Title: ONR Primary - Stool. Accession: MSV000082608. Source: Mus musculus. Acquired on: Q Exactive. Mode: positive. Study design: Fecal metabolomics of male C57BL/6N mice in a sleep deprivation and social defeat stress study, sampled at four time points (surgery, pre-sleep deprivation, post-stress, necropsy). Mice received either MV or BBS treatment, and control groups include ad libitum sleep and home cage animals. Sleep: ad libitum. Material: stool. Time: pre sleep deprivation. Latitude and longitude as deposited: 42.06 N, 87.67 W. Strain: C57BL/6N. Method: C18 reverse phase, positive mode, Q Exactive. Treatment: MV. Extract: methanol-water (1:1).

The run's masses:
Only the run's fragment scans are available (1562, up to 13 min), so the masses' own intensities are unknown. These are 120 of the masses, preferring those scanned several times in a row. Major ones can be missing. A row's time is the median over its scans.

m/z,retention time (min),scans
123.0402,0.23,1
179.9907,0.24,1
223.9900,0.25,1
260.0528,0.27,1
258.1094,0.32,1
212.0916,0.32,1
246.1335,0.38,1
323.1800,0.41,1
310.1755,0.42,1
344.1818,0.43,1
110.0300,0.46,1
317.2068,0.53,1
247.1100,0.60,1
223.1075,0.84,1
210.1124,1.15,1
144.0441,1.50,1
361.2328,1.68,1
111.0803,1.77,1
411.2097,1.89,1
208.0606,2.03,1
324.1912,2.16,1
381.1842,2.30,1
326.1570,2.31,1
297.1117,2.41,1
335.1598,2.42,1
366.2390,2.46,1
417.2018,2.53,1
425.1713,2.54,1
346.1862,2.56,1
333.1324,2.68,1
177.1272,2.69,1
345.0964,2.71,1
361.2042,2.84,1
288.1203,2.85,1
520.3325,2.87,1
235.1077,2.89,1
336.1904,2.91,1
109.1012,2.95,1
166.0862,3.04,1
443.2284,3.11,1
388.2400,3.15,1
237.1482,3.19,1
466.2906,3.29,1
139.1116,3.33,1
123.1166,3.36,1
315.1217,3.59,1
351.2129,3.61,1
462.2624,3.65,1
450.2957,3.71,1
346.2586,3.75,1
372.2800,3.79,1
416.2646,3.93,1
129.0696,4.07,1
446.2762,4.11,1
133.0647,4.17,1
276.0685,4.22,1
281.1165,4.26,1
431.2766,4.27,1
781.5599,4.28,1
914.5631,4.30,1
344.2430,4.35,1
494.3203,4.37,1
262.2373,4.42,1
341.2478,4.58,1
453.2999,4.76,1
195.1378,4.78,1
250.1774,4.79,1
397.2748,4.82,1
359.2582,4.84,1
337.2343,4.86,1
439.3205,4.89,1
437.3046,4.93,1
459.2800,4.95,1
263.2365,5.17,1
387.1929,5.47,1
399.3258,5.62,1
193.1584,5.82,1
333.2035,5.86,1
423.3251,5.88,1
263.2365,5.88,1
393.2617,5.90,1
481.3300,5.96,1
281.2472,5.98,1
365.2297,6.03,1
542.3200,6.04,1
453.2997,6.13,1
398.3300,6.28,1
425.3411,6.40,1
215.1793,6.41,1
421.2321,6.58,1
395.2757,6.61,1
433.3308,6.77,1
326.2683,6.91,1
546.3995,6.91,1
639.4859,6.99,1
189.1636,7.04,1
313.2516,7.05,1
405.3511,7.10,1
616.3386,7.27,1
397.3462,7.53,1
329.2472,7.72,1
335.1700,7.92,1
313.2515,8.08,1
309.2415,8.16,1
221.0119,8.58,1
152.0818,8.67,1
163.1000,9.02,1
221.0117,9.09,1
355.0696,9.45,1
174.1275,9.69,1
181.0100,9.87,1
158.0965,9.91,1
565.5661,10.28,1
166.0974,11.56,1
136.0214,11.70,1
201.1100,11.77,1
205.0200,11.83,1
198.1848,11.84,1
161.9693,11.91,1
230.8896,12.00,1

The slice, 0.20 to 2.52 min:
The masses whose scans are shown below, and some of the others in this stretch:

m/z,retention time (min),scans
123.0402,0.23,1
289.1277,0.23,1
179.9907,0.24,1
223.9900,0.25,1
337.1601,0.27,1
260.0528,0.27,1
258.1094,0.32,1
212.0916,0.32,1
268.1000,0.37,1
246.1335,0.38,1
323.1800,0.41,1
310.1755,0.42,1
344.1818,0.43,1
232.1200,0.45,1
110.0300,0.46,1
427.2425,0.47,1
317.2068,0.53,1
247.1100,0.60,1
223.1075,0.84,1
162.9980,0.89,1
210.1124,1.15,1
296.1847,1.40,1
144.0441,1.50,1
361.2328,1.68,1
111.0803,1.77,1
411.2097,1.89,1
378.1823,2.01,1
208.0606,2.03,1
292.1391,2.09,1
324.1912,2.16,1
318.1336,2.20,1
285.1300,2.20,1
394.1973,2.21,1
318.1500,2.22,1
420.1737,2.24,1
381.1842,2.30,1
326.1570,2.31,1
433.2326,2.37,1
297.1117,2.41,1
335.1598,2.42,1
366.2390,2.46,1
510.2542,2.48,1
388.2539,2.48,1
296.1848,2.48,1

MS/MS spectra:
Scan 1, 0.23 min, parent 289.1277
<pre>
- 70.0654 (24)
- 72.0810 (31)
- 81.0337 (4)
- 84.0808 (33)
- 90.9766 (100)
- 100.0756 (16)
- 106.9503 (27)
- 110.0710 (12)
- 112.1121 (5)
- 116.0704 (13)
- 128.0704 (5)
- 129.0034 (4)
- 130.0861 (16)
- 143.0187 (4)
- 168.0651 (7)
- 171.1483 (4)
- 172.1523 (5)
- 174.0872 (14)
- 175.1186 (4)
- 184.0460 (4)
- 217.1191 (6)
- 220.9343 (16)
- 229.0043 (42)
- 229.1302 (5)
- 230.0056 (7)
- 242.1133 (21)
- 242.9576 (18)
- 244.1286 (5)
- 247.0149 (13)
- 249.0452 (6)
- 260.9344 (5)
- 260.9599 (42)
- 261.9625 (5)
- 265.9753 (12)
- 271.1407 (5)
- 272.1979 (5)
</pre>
Fragments with one fitting formula: 174.0872 C6H12N3O3+, 130.0861 C6H12NO2+, 128.0704 C6H10NO2+, 116.0704 C5H10NO2+, 112.1121 C7H14N+, 110.0710 C5H8N3+, 100.0756 C5H10NO+, 84.0808 C5H10N+, 72.0810 C4H10N+, 70.0654 C4H8N+. Possible markers: 84.0808 (lysine or pipecolate immonium), 70.0654 (proline immonium).

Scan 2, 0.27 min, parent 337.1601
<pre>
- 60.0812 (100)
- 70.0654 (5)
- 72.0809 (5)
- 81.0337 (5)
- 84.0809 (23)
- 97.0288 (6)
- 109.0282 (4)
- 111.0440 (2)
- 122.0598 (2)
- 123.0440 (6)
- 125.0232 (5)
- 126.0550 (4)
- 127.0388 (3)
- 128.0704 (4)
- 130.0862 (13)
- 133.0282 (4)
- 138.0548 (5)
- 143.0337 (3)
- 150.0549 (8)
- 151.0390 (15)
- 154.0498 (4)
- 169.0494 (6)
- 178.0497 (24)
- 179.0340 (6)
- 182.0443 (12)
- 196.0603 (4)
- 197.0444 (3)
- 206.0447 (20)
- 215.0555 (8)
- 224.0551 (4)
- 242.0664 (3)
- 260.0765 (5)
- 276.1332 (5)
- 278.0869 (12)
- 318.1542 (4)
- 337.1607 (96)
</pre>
Precursor loses C3H9N to 278.0869. Formula candidates: C13H25N2O8+, score 0.74. The first would be C13H24N2O8 as [M+H]+. If C13H25N2O8+: fragment formulas: 278.0869 C10H16NO8+, 260.0765 C10H14NO7+, 224.0551 C10H10NO5+, 206.0447 C10H8NO4+, 182.0443 C8H8NO4+, 179.0340 C9H7O4+, 178.0497 C9H8NO3+, 169.0494 C8H9O4+, 151.0390 C8H7O3+, 150.0549 C8H8NO2+, 138.0548 C7H8NO2+, 130.0862 C6H12NO2+, 128.0704 C6H10NO2+, 125.0232 C6H5O3+, 123.0440 C7H7O2+, 109.0282 C6H5O2+, 97.0288 C5H5O2+, 84.0809 C5H10N+, 81.0337 C5H5O+, 72.0809 C4H10N+, 70.0654 C4H8N+, 60.0812 C3H10N+.

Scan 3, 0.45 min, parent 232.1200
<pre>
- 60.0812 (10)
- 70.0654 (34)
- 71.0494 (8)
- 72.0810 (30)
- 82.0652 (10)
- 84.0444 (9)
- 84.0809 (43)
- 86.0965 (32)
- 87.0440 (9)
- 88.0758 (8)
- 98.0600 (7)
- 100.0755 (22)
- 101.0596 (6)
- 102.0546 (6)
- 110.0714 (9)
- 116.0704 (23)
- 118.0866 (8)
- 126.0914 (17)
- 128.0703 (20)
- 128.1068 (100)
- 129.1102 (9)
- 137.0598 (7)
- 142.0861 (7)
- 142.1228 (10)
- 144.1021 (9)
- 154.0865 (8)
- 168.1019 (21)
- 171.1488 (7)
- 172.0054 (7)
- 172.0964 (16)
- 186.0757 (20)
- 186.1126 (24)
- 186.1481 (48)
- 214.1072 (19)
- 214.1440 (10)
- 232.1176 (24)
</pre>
Fragments with one fitting formula: 154.0865 C8H12NO2+, 144.1021 C7H14NO2+, 142.1228 C8H16NO+, 128.1068 C7H14NO+, 126.0914 C7H12NO+, 118.0866 C5H12NO2+, 110.0714 C5H8N3+, 100.0755 C5H10NO+, 98.0600 C5H8NO+, 88.0758 C4H10NO+, 86.0965 C5H12N+, 84.0809 C5H10N+, 84.0444 C4H6NO+, 82.0652 C5H8N+, 72.0810 C4H10N+, 71.0494 C4H7O+, 70.0654 C4H8N+, 60.0812 C3H10N+. Possible markers: 86.0965 (leucine or isoleucine immonium), 84.0809 (lysine or pipecolate immonium), 70.0654 (proline immonium).

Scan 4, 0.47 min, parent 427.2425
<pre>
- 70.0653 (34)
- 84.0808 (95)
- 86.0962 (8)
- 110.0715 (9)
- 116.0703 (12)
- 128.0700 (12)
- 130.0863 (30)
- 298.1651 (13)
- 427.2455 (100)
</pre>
Fragments with one fitting formula: 130.0863 C6H12NO2+, 116.0703 C5H10NO2+, 110.0715 C5H8N3+, 86.0962 C5H12N+, 84.0808 C5H10N+, 70.0653 C4H8N+. Possible markers: 84.0808 (lysine or pipecolate immonium), 70.0653 (proline immonium). Formula candidates: C21H35N2O7+, score 0.36.

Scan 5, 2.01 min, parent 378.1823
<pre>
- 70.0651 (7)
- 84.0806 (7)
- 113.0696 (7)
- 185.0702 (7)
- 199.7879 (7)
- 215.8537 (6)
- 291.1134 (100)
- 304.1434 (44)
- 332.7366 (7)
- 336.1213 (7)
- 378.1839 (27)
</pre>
Fragments with one fitting formula: 84.0806 C5H10N+, 70.0651 C4H8N+. Formula candidates: C19H25FN3O4+, score 0.17.

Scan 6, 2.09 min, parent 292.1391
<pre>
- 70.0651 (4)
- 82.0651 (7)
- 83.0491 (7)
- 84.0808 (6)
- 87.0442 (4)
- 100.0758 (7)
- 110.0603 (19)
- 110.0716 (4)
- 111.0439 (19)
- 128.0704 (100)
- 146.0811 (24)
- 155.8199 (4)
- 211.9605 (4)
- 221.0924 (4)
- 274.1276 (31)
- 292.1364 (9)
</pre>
Best formula C12H21NO7 as [M+H]+; not identified further.
Fragment ions: 292.1364 C12H22NO7+ (precursor) | 274.1276 C12H20NO6+ loss of H2O | 146.0811 C6H12NO3+ | 128.0704 C6H10NO2+ | 111.0439 C6H7O2+ | 110.0603 C6H8NO+ | 100.0758 C5H10NO+ | 84.0808 C5H10N+ | 83.0491 C5H7O+ | 82.0651 C5H8N+ | 70.0651 C4H8N+

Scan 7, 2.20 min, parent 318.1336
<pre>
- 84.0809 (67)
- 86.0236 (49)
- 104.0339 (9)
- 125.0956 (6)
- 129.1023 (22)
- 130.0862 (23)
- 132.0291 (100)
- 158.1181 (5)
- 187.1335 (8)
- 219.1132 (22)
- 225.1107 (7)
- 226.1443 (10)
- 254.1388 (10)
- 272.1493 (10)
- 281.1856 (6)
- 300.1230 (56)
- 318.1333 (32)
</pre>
Ion formula probably C17H20NO5+. This scan alone may not settle the call. Estimated probability 0.70.
Fragment ions: 318.1333 C17H20NO5+ (precursor) | 300.1230 C17H18NO4+ loss of H2O | 132.0291 C4H6NO4+ | 130.0862 C6H12NO2+ | 125.0956 C8H13O+ | 104.0339 C3H6NO3+ | 86.0236 C3H4NO2+ | 84.0809 C5H10N+

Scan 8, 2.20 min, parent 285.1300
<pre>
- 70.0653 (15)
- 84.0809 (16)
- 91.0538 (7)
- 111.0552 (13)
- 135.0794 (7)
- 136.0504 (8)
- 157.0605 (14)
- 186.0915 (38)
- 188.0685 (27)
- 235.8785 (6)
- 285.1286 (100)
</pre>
Fragments with one fitting formula: 91.0538 C7H7+, 84.0809 C5H10N+, 70.0653 C4H8N+. Possible markers: 91.0538 (benzyl or tropylium), 84.0809 (lysine or pipecolate immonium), 70.0653 (proline immonium).

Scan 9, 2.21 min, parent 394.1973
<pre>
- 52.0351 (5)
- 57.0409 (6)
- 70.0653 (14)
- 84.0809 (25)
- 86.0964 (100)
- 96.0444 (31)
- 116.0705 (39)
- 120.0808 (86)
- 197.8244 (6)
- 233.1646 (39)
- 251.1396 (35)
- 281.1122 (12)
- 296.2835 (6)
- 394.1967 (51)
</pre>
C19H28N3O6+; most likely C19H27N3O6 as [M+H]+. No structure assigned. Estimated probability 0.96. Likely class: Carboxylic acids and derivatives.
Fragment ions: 394.1967 C19H28N3O6+ (precursor) | 281.1122 C13H17N2O5+ | 251.1396 C13H19N2O3+ | 233.1646 C14H21N2O+ | 120.0808 C8H10N+ | 116.0705 C5H10NO2+ | 96.0444 C5H6NO+ | 86.0964 C5H12N+ | 84.0809 C5H10N+ | 70.0653 C4H8N+
Possible structures for C19H27N3O6 [M+H]+ (probability): Ile-Phe-Asp, CCC(C)C(N)C(=O)NC(Cc1ccccc1)C(=O)NC(CC(=O)O)C(=O)O: 0.51 | Leu-Phe-Asp, CC(C)CC(N)C(=O)NC(Cc1ccccc1)C(=O)NC(CC(=O)O)C(=O)O: 0.09 | other: 0.40

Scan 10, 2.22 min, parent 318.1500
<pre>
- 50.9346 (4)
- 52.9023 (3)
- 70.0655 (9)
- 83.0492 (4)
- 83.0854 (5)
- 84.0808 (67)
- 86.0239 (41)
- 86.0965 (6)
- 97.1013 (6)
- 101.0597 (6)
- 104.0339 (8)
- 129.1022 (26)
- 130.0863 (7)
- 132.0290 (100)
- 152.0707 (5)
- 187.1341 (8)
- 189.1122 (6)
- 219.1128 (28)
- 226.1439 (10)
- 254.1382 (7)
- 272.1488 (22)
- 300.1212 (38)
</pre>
Fragments with one fitting formula: 152.0707 C8H10NO2+, 130.0863 C6H12NO2+, 129.1022 C6H13N2O+, 104.0339 C3H6NO3+, 101.0597 C5H9O2+, 97.1013 C7H13+, 86.0965 C5H12N+, 86.0239 C3H4NO2+, 84.0808 C5H10N+, 70.0655 C4H8N+. Possible markers: 84.0808 (lysine or pipecolate immonium).

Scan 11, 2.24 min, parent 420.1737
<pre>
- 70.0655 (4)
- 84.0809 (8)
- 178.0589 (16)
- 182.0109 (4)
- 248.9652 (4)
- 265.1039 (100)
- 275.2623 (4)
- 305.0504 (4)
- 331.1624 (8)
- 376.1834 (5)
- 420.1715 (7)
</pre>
Fragments with one fitting formula: 84.0809 C5H10N+. Formula candidates: C18H27N3NaO7+, score 0.32.

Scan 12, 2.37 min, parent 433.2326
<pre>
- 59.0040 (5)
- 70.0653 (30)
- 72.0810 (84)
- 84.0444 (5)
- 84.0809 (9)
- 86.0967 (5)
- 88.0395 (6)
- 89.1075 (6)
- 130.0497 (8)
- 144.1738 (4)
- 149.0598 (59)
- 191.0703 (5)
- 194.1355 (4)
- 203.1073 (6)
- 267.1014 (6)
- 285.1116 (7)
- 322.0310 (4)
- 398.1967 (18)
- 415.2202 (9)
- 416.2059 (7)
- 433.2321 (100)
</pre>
The ion is C23H33N2O6+. Estimated probability 0.99.
Fragment ions: 433.2321 C23H33N2O6+ (precursor) | 416.2059 C23H30NO6+ loss of NH3 | 398.1967 C23H28NO5+ loss of H2O + NH3 | 285.1116 C17H17O4+ | 203.1073 C13H15O2+ | 191.0703 C11H11O3+ | 149.0598 C9H9O2+ | 144.1738 C9H22N+ | 130.0497 C5H8NO3+ | 89.1075 C4H13N2+ | 88.0395 C3H6NO2+ | 86.0967 C5H12N+ | 84.0809 C5H10N+ | 84.0444 C4H6NO+ | 72.0810 C4H10N+ | 70.0653 C4H8N+

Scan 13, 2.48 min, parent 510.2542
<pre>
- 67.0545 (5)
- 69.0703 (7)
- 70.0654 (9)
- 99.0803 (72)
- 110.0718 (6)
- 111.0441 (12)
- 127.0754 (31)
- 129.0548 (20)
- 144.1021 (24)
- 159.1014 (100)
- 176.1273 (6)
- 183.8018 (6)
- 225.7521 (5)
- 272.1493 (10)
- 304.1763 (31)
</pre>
The ion is best explained as C22H40NO12+.
Fragment ions: 304.1763 C14H26NO6+ | 272.1493 C13H22NO5+ | 176.1273 C8H18NO3+ | 159.1014 C8H15O3+ | 129.0548 C6H9O3+ | 127.0754 C7H11O2+ | 111.0441 C6H7O2+ | 99.0803 C6H11O+ | 69.0703 C5H9+ | 67.0545 C5H7+

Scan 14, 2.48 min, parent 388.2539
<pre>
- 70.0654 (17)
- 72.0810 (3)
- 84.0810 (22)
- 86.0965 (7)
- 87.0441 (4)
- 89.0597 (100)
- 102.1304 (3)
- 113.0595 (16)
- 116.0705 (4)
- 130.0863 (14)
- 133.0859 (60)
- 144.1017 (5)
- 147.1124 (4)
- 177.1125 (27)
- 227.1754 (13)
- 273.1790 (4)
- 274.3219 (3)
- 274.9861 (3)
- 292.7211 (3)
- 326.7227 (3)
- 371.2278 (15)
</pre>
The ion is C16H38NO9+. Estimated probability 0.99. Likely class: Organooxygen compounds.
Fragment ions: 371.2278 C16H35O9+ loss of NH3 | 177.1125 C8H17O4+ | 133.0859 C6H13O3+ | 113.0595 C6H9O2+ | 89.0597 C4H9O2+

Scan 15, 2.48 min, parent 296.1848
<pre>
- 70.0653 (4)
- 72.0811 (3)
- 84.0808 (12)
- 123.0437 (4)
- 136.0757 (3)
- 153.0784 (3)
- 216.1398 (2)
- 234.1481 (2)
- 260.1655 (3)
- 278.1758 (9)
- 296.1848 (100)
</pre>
The ion is C16H26NO4+. Estimated probability 0.97.
Fragment ions: 296.1848 C16H26NO4+ (precursor) | 278.1758 C16H24NO3+ loss of H2O | 234.1481 C14H20NO2+ loss of C2H6O2 | 153.0784 C8H11NO2+• | 136.0757 C8H10NO+ | 123.0437 C7H7O2+ | 84.0808 C5H10N+ | 72.0811 C4H10N+ | 70.0653 C4H8N+

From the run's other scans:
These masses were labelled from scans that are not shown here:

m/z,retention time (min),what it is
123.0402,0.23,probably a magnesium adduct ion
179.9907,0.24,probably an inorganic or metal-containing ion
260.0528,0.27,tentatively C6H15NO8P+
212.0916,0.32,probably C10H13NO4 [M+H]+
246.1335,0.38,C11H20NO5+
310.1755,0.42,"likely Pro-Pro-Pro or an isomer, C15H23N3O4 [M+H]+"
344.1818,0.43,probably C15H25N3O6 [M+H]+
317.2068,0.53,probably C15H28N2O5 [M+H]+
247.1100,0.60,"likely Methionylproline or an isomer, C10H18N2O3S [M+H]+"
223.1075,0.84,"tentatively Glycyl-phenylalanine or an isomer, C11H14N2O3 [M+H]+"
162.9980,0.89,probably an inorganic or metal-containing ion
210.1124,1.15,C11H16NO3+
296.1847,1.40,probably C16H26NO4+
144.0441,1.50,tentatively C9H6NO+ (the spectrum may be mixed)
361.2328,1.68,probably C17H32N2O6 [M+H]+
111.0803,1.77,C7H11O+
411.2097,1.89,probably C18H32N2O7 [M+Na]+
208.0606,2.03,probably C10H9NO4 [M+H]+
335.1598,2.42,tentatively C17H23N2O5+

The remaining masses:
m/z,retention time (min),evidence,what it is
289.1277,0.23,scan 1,unlabelled
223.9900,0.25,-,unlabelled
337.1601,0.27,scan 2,unlabelled
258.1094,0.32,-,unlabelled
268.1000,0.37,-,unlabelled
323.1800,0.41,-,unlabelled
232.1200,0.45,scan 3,unlabelled
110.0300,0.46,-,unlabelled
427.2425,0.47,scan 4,unlabelled
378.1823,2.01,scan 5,unlabelled
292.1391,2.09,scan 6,probably C12H21NO7 [M+H]+
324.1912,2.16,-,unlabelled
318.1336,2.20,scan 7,tentatively C17H20NO5+
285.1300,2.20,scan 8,unlabelled
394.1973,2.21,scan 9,probably C19H27N3O6 [M+H]+
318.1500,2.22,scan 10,unlabelled
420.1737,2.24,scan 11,unlabelled
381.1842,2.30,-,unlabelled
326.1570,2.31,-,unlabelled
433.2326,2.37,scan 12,C23H33N2O6+
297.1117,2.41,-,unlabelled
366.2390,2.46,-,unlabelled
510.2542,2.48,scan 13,C22H40NO12+
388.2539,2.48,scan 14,C16H38NO9+
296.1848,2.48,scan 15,C16H26NO4+